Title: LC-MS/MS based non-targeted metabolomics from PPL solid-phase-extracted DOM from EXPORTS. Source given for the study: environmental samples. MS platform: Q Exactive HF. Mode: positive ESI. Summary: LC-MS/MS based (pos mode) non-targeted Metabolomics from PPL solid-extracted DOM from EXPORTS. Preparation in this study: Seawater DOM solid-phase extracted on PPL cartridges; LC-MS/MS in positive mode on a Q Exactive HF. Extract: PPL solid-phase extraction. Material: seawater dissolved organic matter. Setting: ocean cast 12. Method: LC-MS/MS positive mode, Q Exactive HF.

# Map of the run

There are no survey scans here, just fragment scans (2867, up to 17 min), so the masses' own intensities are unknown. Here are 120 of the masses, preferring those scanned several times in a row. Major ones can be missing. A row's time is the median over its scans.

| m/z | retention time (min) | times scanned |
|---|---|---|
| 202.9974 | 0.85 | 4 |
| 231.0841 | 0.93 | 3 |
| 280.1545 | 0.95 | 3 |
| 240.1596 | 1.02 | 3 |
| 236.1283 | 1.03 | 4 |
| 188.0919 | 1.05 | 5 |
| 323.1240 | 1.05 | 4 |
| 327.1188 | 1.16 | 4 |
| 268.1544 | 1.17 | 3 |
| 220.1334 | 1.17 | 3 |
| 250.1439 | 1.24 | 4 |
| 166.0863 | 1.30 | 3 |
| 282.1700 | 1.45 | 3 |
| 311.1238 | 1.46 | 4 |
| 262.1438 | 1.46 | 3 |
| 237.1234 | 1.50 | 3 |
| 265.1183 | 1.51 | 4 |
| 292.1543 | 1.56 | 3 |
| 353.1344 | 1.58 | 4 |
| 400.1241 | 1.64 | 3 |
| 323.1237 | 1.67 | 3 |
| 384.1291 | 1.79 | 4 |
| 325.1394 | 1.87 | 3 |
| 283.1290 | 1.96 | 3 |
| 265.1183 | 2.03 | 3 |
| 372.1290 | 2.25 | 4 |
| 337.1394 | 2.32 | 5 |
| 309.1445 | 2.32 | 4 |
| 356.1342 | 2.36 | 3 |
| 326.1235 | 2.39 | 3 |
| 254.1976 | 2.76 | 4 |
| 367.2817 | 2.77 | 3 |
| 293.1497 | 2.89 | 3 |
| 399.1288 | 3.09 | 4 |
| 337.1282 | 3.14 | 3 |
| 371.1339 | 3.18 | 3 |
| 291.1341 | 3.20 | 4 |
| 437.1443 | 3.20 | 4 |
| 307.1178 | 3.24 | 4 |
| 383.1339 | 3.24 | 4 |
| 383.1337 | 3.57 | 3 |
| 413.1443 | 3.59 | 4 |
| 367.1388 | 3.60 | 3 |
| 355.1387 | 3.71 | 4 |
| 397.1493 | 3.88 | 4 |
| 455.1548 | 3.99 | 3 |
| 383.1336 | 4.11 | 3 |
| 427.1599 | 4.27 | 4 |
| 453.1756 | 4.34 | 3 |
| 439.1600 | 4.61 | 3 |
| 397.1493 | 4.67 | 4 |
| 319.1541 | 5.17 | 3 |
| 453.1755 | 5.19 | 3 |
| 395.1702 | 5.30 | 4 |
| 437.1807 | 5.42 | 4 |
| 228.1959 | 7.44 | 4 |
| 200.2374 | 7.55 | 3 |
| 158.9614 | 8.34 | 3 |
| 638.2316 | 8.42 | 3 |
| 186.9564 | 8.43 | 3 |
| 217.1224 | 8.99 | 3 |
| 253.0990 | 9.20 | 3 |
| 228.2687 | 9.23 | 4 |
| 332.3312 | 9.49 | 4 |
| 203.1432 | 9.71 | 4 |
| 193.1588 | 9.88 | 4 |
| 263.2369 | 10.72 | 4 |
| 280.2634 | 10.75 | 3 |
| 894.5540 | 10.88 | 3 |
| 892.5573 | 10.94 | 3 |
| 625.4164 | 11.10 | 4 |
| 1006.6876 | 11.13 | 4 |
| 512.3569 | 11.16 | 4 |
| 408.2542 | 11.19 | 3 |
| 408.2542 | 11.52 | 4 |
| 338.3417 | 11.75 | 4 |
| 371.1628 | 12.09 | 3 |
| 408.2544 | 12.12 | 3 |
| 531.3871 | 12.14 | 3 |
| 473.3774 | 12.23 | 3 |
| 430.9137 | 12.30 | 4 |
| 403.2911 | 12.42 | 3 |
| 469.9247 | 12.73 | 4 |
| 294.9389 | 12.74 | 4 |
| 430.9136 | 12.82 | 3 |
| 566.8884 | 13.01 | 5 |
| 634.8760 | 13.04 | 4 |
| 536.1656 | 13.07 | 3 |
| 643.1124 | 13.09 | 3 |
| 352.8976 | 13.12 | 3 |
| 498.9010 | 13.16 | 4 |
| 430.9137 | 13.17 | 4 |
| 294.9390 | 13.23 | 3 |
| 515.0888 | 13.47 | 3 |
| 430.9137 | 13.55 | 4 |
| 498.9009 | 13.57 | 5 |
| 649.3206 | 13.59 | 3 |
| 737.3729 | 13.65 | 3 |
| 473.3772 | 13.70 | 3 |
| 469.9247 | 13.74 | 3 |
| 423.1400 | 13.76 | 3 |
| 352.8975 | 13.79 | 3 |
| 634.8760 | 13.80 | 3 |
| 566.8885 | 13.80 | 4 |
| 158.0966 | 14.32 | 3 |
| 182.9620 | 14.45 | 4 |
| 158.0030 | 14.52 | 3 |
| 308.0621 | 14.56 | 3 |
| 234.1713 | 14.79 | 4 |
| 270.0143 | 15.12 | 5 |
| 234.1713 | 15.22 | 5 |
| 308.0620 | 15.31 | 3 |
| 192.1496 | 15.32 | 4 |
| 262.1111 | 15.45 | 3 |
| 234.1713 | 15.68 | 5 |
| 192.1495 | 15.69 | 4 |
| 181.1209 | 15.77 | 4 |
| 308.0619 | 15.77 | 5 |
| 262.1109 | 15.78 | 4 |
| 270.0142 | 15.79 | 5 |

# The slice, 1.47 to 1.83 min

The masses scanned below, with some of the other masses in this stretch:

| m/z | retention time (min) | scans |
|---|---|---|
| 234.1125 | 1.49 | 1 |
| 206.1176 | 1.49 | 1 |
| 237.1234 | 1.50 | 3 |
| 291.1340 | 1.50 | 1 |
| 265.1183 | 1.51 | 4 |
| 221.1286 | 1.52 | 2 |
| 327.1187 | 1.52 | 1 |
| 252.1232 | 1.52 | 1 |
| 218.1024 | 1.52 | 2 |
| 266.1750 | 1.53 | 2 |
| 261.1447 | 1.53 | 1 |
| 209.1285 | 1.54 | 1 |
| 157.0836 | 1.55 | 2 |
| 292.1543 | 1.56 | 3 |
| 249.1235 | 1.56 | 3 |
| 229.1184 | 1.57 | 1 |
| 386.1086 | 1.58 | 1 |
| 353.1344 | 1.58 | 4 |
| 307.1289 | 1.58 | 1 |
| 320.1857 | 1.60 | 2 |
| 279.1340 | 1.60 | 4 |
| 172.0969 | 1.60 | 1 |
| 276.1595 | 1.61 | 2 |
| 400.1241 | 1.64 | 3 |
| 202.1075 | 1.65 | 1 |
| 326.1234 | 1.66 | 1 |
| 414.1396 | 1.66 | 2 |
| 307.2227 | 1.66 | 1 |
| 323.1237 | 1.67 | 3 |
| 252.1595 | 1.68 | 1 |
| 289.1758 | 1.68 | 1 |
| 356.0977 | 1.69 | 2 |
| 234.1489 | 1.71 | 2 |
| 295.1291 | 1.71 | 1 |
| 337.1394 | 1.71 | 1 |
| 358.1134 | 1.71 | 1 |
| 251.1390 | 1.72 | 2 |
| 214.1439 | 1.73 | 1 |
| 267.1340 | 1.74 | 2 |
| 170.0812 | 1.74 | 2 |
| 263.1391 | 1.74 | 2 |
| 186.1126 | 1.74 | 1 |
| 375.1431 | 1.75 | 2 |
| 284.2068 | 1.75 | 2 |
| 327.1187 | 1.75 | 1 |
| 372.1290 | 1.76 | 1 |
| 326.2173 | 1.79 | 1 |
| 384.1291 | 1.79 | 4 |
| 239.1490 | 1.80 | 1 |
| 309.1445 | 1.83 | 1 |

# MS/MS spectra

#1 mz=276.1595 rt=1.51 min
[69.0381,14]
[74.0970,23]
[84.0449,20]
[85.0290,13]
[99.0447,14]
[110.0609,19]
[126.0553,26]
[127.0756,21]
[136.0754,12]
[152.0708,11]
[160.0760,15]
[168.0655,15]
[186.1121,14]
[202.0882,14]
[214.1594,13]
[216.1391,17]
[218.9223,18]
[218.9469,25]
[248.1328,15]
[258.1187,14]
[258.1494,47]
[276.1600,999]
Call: The ion is C16H22NO3+. Confidence 0.96.
Annotated peaks:
  74.0970: C4H12N+
  84.0449: C4H6NO+
  85.0290: C4H5O2+
  99.0447: C5H7O2+
  110.0609: C6H8NO+
  126.0553: C6H8NO2+
  127.0756: C7H11O2+
  136.0754: C8H10NO+
  152.0708: C8H10NO2+
  160.0760: C10H10NO+
  168.0655: C8H10NO3+
  186.1121: C9H16NO3+ loss of C7H6
  214.1594: C15H20N+ loss of CH2O3
  216.1391: C14H18NO+ loss of C2H4O2
  258.1494: C16H20NO2+ loss of H2O
  276.1600: C16H22NO3+ precursor

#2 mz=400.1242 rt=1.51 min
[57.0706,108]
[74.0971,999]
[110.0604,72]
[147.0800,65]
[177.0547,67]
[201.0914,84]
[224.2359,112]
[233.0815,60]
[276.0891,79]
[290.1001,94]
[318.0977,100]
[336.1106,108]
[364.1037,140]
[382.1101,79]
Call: Best formula C17H21NO10 as [M+H]+; not identified further.
Annotated peaks:
  57.0706: C4H9+
  74.0971: C4H12N+
  110.0604: C6H8NO+
  147.0800: C10H11O+
  177.0547: C10H9O3+
  201.0914: C13H13O2+
  233.0815: C13H13O4+
  318.0977: C16H16NO6+
  364.1037: C17H18NO8+ loss of 2 H2O

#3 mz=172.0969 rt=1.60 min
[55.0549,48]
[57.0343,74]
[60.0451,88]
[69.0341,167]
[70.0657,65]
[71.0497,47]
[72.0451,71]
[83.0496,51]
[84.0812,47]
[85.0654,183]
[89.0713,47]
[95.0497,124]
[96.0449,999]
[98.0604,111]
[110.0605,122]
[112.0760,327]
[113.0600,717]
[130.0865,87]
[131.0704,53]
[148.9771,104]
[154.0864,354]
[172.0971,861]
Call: The ion is C8H14NO3+. Confidence 0.99.
Annotated peaks:
  55.0549: C4H7+
  57.0343: C3H5O+
  60.0451: C2H6NO+
  69.0341: C4H5O+
  70.0657: C4H8N+
  71.0497: C4H7O+
  72.0451: C3H6NO+
  83.0496: C5H7O+ loss of C3H7NO2
  84.0812: C5H10N+ loss of C3H4O3
  85.0654: C5H9O+ loss of C3H5NO2
  95.0497: C6H7O+ loss of C2H7NO2
  96.0449: C5H6NO+ loss of C3H8O2
  98.0604: C5H8NO+ loss of C3H6O2
  110.0605: C6H8NO+ loss of C2H6O2
  112.0760: C6H10NO+ loss of C2H4O2
  113.0600: C6H9O2+ loss of C2H5NO
  130.0865: C6H12NO2+ loss of C2H2O
  131.0704: C6H11O3+ loss of C2H3N
  154.0864: C8H12NO2+ loss of H2O
  172.0971: C8H14NO3+ precursor

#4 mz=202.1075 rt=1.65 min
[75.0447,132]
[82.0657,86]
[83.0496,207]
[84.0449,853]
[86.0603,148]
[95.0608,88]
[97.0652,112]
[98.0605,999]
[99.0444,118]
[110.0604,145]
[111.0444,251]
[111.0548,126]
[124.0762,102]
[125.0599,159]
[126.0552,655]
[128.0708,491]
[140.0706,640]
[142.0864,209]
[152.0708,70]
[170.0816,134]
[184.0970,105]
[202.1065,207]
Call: The ion is C9H16NO4+. Confidence 1.00.
Annotated peaks:
  75.0447: C3H7O2+
  82.0657: C5H8N+
  83.0496: C5H7O+
  84.0449: C4H6NO+
  86.0603: C4H8NO+
  97.0652: C6H9O+
  98.0605: C5H8NO+
  99.0444: C5H7O2+
  110.0604: C6H8NO+ loss of C3H8O3
  111.0444: C6H7O2+ loss of C3H9NO2
  124.0762: C7H10NO+ loss of C2H6O3
  125.0599: C7H9O2+ loss of C2H7NO2
  126.0552: C6H8NO2+ loss of C3H8O2
  128.0708: C6H10NO2+ loss of C3H6O2
  140.0706: C7H10NO2+ loss of C2H6O2
  142.0864: C7H12NO2+ loss of C2H4O2
  152.0708: C8H10NO2+
  170.0816: C8H12NO3+ loss of CH4O
  184.0970: C9H14NO3+ loss of H2O
  202.1065: C9H16NO4+ precursor

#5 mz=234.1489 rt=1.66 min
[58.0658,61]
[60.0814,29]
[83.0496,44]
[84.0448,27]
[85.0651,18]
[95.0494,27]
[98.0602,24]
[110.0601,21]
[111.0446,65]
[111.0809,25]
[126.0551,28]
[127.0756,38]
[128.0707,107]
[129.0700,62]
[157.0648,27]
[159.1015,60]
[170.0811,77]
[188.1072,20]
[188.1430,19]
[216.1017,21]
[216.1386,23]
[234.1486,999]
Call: The ion is C14H20NO2+. Confidence 0.94.
Annotated peaks:
  58.0658: C3H8N+
  60.0814: C3H10N+
  83.0496: C5H7O+
  84.0448: C4H6NO+
  85.0651: C5H9O+
  95.0494: C6H7O+
  98.0602: C5H8NO+
  110.0601: C6H8NO+
  111.0446: C6H7O2+
  111.0809: C7H11O+
  126.0551: C6H8NO2+
  127.0756: C7H11O2+
  128.0707: C6H10NO2+
  129.0700: C10H9+
  157.0648: C11H9O+
  188.1072: C12H14NO+ loss of C2H6O
  188.1430: C13H18N+ loss of CH2O2
  216.1386: C14H18NO+ loss of H2O
  234.1486: C14H20NO2+ precursor

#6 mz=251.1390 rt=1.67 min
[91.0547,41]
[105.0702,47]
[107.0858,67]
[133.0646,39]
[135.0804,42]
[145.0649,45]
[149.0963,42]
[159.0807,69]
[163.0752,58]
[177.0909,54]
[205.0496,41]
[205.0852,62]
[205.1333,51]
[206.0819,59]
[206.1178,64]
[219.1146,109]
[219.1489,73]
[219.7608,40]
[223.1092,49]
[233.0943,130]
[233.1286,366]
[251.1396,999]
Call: The ion is C13H19N2O3+. Confidence 0.99.
Annotated peaks:
  91.0547: C7H7+
  105.0702: C8H9+
  107.0858: C8H11+
  133.0646: C9H9O+
  135.0804: C9H11O+
  145.0649: C10H9O+
  149.0963: C10H13O+
  159.0807: C11H11O+ loss of C2H8N2O2
  163.0752: C10H11O2+ loss of C3H8N2O
  177.0909: C11H13O2+ loss of C2H6N2O
  205.1333: C12H17N2O+ loss of CH2O2
  206.0819: C11H12NO3+ loss of C2H7N
  206.1178: C12H16NO2+ loss of CH3NO
  223.1092: C11H15N2O3+ loss of C2H4
  233.1286: C13H17N2O2+ loss of H2O
  251.1396: C13H19N2O3+ precursor
Possible structures for C13H18N2O3 [M+H]+ (probability):
  Cladosin C (major tautomer), CC(C)=C1NC(=O)C(C(=N)C=CCC(C)O)=C1O, p=10%
  other, p=90%

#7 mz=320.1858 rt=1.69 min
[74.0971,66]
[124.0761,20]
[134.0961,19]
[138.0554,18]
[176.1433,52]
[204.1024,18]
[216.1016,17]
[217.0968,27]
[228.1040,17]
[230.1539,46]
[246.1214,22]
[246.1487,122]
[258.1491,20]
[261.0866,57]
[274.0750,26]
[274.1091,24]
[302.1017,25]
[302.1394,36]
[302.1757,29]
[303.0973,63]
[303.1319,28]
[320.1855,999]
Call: The ion is C18H26NO4+. Confidence 0.96.
Annotated peaks:
  74.0971: C4H12N+
  124.0761: C7H10NO+
  134.0961: C9H12N+
  138.0554: C7H8NO2+
  176.1433: C12H18N+
  204.1024: C12H14NO2+
  216.1016: C13H14NO2+
  230.1539: C15H20NO+ loss of C3H6O3
  246.1487: C15H20NO2+ loss of C3H6O2
  258.1491: C16H20NO2+ loss of C2H6O2
  302.1757: C18H24NO3+ loss of H2O
  320.1855: C18H26NO4+ precursor

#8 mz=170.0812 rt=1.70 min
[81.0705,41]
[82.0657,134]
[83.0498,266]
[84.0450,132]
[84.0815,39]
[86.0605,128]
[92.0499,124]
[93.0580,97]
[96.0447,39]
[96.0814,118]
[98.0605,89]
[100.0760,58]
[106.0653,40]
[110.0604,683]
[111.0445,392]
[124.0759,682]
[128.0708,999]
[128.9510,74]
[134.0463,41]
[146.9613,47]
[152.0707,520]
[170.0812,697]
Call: The ion is C8H12NO3+. Confidence 0.99.
Annotated peaks:
  81.0705: C6H9+ loss of C2H3NO3
  82.0657: C5H8N+ loss of C3H4O3
  83.0498: C5H7O+ loss of C3H5NO2
  84.0450: C4H6NO+ loss of C4H6O2
  86.0605: C4H8NO+ loss of C4H4O2
  92.0499: C6H6N+ loss of C2H6O3
  96.0814: C6H10N+ loss of C2H2O3
  98.0605: C5H8NO+ loss of C3H4O2
  100.0760: C5H10NO+ loss of C3H2O2
  110.0604: C6H8NO+ loss of C2H4O2
  111.0445: C6H7O2+ loss of C2H5NO
  124.0759: C7H10NO+ loss of CH2O2
  128.0708: C6H10NO2+ loss of C2H2O
  152.0707: C8H10NO2+ loss of H2O
  170.0812: C8H12NO3+ precursor

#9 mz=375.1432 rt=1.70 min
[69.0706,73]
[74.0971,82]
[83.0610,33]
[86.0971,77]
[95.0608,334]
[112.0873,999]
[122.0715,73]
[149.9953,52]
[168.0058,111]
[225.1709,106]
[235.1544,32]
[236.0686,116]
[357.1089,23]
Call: Fragments with one fitting formula: 122.0715 C6H8N3+, 112.0873 C5H10N3+, 95.0608 C5H7N2+, 86.0971 C5H12N+, 74.0971 C4H12N+. No confident formula. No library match.

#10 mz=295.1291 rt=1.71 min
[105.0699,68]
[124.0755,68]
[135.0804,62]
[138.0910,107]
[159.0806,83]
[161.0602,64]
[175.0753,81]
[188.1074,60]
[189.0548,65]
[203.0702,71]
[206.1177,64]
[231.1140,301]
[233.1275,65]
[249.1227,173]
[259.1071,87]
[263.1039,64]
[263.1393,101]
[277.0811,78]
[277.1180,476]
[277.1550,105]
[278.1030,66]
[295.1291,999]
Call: Best ion formula, uncertain: C14H19N2O5+. Confidence 0.60.
Annotated peaks:
  105.0699: C8H9+
  124.0755: C7H10NO+
  135.0804: C9H11O+
  138.0910: C8H12NO+
  159.0806: C11H11O+
  161.0602: C10H9O2+
  175.0753: C11H11O2+
  188.1074: C12H14NO+
  189.0548: C11H9O3+
  203.0702: C12H11O3+ loss of C2H8N2O2
  206.1177: C12H16NO2+ loss of C2H3NO3
  231.1140: C13H15N2O2+ loss of CH2O2 + H2O
  263.1039: C13H15N2O4+ loss of CH4O
  278.1030: C14H16NO5+ loss of NH3
  295.1291: C14H19N2O5+ precursor

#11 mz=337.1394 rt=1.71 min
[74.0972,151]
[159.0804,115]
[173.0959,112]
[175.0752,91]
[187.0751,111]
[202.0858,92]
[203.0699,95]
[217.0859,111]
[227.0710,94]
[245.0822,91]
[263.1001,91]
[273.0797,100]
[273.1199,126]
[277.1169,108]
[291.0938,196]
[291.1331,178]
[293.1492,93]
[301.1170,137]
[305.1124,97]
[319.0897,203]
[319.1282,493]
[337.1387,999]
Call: The ion is C16H21N2O6+. A better scan would help confirm this.

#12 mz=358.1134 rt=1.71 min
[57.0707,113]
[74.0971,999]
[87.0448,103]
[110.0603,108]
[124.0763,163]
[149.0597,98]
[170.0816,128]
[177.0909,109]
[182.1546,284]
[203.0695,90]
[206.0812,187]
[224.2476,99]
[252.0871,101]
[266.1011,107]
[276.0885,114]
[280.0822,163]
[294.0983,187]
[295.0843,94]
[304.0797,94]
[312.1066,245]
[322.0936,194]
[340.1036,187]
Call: Ion C15H20NO9+, likely [M+H]+ of C15H19NO9; structure open. Confidence 0.84.
Annotated peaks:
  57.0707: C4H9+
  74.0971: C4H12N+
  87.0448: C4H7O2+
  110.0603: C6H8NO+
  124.0763: C7H10NO+
  149.0597: C9H9O2+
  170.0816: C8H12NO3+
  177.0909: C11H13O2+
  206.0812: C11H12NO3+
  252.0871: C12H14NO5+
  276.0885: C14H14NO5+
  280.0822: C13H14NO6+ loss of C2H6O3
  294.0983: C14H16NO6+ loss of CH2O2 + H2O
  322.0936: C15H16NO7+ loss of 2 H2O
  340.1036: C15H18NO8+ loss of H2O

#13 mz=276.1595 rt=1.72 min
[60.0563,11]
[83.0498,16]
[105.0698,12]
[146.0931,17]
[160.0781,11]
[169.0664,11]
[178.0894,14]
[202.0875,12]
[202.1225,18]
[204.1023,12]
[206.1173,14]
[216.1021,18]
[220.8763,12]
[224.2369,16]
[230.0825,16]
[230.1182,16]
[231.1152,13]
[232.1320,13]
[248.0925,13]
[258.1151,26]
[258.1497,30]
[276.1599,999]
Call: The ion is C16H22NO3+.

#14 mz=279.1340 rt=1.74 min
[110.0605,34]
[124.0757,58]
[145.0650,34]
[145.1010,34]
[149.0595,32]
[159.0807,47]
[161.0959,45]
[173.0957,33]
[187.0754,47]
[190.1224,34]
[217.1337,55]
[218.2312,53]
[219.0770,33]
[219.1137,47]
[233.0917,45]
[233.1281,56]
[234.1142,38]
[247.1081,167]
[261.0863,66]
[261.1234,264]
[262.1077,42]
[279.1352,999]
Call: Best ion formula, uncertain: C14H19N2O4+. Confidence 0.76.
Annotated peaks:
  110.0605: C6H8NO+
  124.0757: C7H10NO+
  145.0650: C10H9O+
  145.1010: C11H13+
  149.0595: C9H9O2+
  159.0807: C11H11O+
  161.0959: C11H13O+
  173.0957: C12H13O+
  187.0754: C12H11O2+ loss of C2H8N2O2
  190.1224: C12H16NO+ loss of C2H3NO3
  217.1337: C13H17N2O+ loss of CH2O3
  219.0770: C11H11N2O3+ loss of C3H8O
  219.1137: C12H15N2O2+ loss of C2H4O2
  234.1142: C13H16NO3+ loss of CH3NO
  247.1081: C13H15N2O3+ loss of CH4O
  261.1234: C14H17N2O3+ loss of H2O
  262.1077: C14H16NO4+ loss of NH3
  279.1352: C14H19N2O4+ precursor

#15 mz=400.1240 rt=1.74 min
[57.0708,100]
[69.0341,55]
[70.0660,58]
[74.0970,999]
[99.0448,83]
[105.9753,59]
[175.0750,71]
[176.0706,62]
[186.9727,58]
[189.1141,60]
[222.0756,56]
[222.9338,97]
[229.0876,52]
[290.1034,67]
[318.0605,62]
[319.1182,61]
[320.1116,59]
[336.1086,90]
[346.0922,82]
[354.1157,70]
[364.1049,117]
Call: Precursor loses 2 H2O to 364.1049. Fragments with one fitting formula: 99.0448 C5H7O2+, 74.0970 C4H12N+, 69.0341 C4H5O+. No confident formula. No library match.

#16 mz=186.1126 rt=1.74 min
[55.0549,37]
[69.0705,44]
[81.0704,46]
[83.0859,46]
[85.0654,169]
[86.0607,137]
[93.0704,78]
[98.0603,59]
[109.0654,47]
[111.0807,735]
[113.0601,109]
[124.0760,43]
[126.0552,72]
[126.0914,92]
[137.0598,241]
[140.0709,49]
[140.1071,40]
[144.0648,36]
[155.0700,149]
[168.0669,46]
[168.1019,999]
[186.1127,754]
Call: The ion is C9H16NO3+. Confidence 1.00.
Annotated peaks:
  69.0705: C5H9+
  81.0704: C6H9+
  83.0859: C6H11+
  85.0654: C5H9O+
  86.0607: C4H8NO+
  93.0704: C7H9+ loss of C2H7NO3
  98.0603: C5H8NO+ loss of C4H8O2
  109.0654: C7H9O+ loss of C2H7NO2
  111.0807: C7H11O+ loss of C2H5NO2
  113.0601: C6H9O2+ loss of C3H7NO
  124.0760: C7H10NO+ loss of C2H6O2
  126.0552: C6H8NO2+ loss of C3H8O
  126.0914: C7H12NO+ loss of C2H4O2
  137.0598: C8H9O2+
  140.0709: C7H10NO2+ loss of C2H6O
  155.0700: C8H11O3+ loss of CH5N
  168.1019: C9H14NO2+ loss of H2O
  186.1127: C9H16NO3+ precursor

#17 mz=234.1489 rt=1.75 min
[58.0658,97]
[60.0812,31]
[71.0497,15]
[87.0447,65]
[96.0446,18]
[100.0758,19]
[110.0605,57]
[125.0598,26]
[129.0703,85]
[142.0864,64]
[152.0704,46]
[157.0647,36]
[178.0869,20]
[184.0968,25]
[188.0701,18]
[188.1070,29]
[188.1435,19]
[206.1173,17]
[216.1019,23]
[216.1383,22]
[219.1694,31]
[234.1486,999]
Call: The ion is C14H20NO2+. Confidence 0.94.
Annotated peaks:
  58.0658: C3H8N+
  60.0812: C3H10N+
  71.0497: C4H7O+
  87.0447: C4H7O2+
  96.0446: C5H6NO+
  100.0758: C5H10NO+
  110.0605: C6H8NO+
  125.0598: C7H9O2+
  129.0703: C10H9+
  142.0864: C7H12NO2+ loss of C7H8
  152.0704: C8H10NO2+ loss of C6H10
  157.0647: C11H9O+
  178.0869: C10H12NO2+ loss of C4H8
  188.1070: C12H14NO+ loss of C2H6O
  188.1435: C13H18N+ loss of CH2O2
  206.1173: C12H16NO2+ loss of C2H4
  216.1383: C14H18NO+ loss of H2O
  234.1486: C14H20NO2+ precursor

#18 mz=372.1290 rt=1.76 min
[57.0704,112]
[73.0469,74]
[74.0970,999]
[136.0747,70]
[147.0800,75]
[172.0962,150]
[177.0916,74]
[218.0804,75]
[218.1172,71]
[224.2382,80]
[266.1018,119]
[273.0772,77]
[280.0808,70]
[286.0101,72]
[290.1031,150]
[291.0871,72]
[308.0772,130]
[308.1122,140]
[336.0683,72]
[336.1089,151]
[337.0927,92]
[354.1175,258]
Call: Best ion formula, uncertain: C16H22NO9+. Confidence 0.64.
Annotated peaks:
  57.0704: C4H9+
  74.0970: C4H12N+
  147.0800: C10H11O+
  177.0916: C11H13O2+
  273.0772: C15H13O5+
  290.1031: C15H16NO5+
  291.0871: C15H15O6+
  308.0772: C14H14NO7+
  336.1089: C16H18NO7+ loss of 2 H2O
  337.0927: C16H17O8+ loss of H2O + NH3

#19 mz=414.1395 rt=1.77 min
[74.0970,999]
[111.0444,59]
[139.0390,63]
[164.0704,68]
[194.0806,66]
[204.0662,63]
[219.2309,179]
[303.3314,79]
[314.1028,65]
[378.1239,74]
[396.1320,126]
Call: Tentative formulas, best first: C18H24NO10+, score 0.92. Assuming C18H24NO10+: assigned ions: 314.1028 C17H16NO5+, 204.0662 C11H10NO3+, 164.0704 C9H10NO2+, 139.0390 C7H7O3+, 111.0444 C6H7O2+, 74.0970 C4H12N+. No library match.

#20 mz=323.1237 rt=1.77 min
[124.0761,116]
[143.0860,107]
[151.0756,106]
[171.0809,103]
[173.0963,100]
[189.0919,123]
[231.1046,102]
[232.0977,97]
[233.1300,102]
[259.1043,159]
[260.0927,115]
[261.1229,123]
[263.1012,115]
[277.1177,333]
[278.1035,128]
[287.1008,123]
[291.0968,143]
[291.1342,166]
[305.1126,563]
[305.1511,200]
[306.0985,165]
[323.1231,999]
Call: Ion C15H19N2O6+, likely [M+H]+ of C15H18N2O6; structure open. A better scan would help confirm this. Confidence 0.75.
Annotated peaks:
  124.0761: C7H10NO+
  143.0860: C11H11+
  151.0756: C9H11O2+
  171.0809: C12H11O+
  173.0963: C12H13O+
  189.0919: C12H13O2+
  232.0977: C13H14NO3+ loss of C2H5NO3
  233.1300: C13H17N2O2+ loss of C2H2O4
  260.0927: C14H14NO4+ loss of CH5NO2
  278.1035: C14H16NO5+ loss of CH3NO
  306.0985: C15H16NO6+ loss of NH3
  323.1231: C15H19N2O6+ precursor

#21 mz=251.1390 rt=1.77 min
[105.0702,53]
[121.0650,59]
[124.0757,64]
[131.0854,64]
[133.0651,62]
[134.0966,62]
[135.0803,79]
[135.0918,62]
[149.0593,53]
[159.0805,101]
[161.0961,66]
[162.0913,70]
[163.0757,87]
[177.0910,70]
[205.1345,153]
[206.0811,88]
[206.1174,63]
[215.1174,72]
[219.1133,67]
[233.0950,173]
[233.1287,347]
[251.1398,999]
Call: The ion is C13H19N2O3+. Confidence 0.99.
Annotated peaks:
  105.0702: C8H9+
  121.0650: C8H9O+
  124.0757: C7H10NO+
  131.0854: C10H11+
  133.0651: C9H9O+
  134.0966: C9H12N+
  135.0803: C9H11O+
  135.0918: C8H11N2+
  149.0593: C9H9O2+
  159.0805: C11H11O+ loss of C2H8N2O2
  161.0961: C11H13O+ loss of C2H6N2O2
  162.0913: C10H12NO+ loss of C3H7NO2
  163.0757: C10H11O2+ loss of C3H8N2O
  177.0910: C11H13O2+ loss of C2H6N2O
  205.1345: C12H17N2O+ loss of CH2O2
  206.0811: C11H12NO3+ loss of C2H7N
  206.1174: C12H16NO2+ loss of CH3NO
  219.1133: C12H15N2O2+ loss of CH4O
  233.1287: C13H17N2O2+ loss of H2O
  251.1398: C13H19N2O3+ precursor

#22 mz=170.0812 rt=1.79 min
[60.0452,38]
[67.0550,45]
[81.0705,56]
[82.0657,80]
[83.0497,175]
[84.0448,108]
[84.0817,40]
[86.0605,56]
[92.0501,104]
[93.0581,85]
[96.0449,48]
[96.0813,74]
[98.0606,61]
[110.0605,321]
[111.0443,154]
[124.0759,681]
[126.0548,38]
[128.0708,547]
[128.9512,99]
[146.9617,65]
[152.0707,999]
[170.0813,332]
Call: The ion is C8H12NO3+. Confidence 0.99.
Annotated peaks:
  67.0550: C5H7+
  81.0705: C6H9+ loss of C2H3NO3
  82.0657: C5H8N+ loss of C3H4O3
  83.0497: C5H7O+ loss of C3H5NO2
  84.0448: C4H6NO+ loss of C4H6O2
  84.0817: C5H10N+ loss of C3H2O3
  86.0605: C4H8NO+ loss of C4H4O2
  92.0501: C6H6N+ loss of C2H6O3
  96.0449: C5H6NO+ loss of C3H6O2
  96.0813: C6H10N+ loss of C2H2O3
  98.0606: C5H8NO+ loss of C3H4O2
  110.0605: C6H8NO+ loss of C2H4O2
  111.0443: C6H7O2+ loss of C2H5NO
  124.0759: C7H10NO+ loss of CH2O2
  128.0708: C6H10NO2+ loss of C2H2O
  152.0707: C8H10NO2+ loss of H2O
  170.0813: C8H12NO3+ precursor

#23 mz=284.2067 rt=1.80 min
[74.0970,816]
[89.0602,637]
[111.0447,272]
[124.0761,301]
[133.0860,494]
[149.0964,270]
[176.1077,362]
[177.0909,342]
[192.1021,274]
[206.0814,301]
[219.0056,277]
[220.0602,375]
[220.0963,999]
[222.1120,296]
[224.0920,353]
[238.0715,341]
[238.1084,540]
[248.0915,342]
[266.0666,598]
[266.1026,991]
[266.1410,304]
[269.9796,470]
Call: Best ion formula, uncertain: C12H30NO6+. A better scan would help confirm this.

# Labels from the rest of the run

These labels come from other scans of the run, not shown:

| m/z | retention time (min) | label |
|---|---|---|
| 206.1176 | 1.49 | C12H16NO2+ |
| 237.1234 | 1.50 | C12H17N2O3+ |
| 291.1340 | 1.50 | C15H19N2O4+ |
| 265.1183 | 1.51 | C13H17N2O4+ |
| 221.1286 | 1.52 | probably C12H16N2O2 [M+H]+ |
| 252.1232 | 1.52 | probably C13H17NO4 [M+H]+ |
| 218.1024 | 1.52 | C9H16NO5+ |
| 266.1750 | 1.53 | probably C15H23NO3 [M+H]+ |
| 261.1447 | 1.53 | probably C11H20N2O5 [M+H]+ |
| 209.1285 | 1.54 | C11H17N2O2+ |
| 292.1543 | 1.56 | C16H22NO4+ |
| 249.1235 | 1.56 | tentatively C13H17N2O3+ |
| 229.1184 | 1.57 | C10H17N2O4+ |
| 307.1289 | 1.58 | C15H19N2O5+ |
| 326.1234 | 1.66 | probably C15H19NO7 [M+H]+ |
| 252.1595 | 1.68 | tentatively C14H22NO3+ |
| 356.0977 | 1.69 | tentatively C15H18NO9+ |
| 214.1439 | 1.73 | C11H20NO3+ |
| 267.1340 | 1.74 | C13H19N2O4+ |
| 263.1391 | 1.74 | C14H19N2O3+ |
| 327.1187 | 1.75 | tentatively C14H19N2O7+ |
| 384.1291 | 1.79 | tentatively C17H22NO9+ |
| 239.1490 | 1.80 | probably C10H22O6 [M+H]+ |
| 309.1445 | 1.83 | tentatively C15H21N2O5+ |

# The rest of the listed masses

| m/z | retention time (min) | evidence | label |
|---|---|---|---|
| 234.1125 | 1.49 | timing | probably [M+H-H2O]+ of the molecule that gives 252.1232 (C13H17NO4) |
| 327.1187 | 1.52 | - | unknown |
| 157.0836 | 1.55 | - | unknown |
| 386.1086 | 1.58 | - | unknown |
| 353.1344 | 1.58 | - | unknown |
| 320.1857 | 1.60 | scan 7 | C18H26NO4+ |
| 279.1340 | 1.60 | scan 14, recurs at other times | tentatively C14H19N2O4+ (perhaps background, or a peak's tail) |
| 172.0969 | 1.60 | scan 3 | C8H14NO3+ |
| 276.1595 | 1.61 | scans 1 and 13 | C16H22NO3+ |
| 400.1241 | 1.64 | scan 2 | probably C17H21NO10 [M+H]+ |
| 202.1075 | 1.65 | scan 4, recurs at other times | C9H16NO4+ (perhaps background, or a peak's tail) |
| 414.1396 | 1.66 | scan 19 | unknown |
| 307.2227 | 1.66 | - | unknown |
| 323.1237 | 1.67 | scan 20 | probably C15H18N2O6 [M+H]+ |
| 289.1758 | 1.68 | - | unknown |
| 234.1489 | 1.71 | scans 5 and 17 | C14H20NO2+ |
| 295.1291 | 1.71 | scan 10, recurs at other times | tentatively C14H19N2O5+ (perhaps background, or a peak's tail) |
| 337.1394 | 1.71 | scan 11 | probably C16H21N2O6+ |
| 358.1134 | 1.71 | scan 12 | probably C15H19NO9 [M+H]+ |
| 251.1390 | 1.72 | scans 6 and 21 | C13H19N2O3+ |
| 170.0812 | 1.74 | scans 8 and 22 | C8H12NO3+ |
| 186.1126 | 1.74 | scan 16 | C9H16NO3+ |
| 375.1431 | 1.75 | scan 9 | unknown |
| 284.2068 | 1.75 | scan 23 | tentatively C12H30NO6+, in a PEG-type series, so probably a contaminant |
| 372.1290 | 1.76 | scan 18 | tentatively C16H22NO9+ |
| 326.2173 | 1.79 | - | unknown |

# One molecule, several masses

- At 1.52 min, 2 masses probably come from one molecule, C13H17NO4: 252.1232 [M+H]+ and 234.1125 [M+H-H2O]+.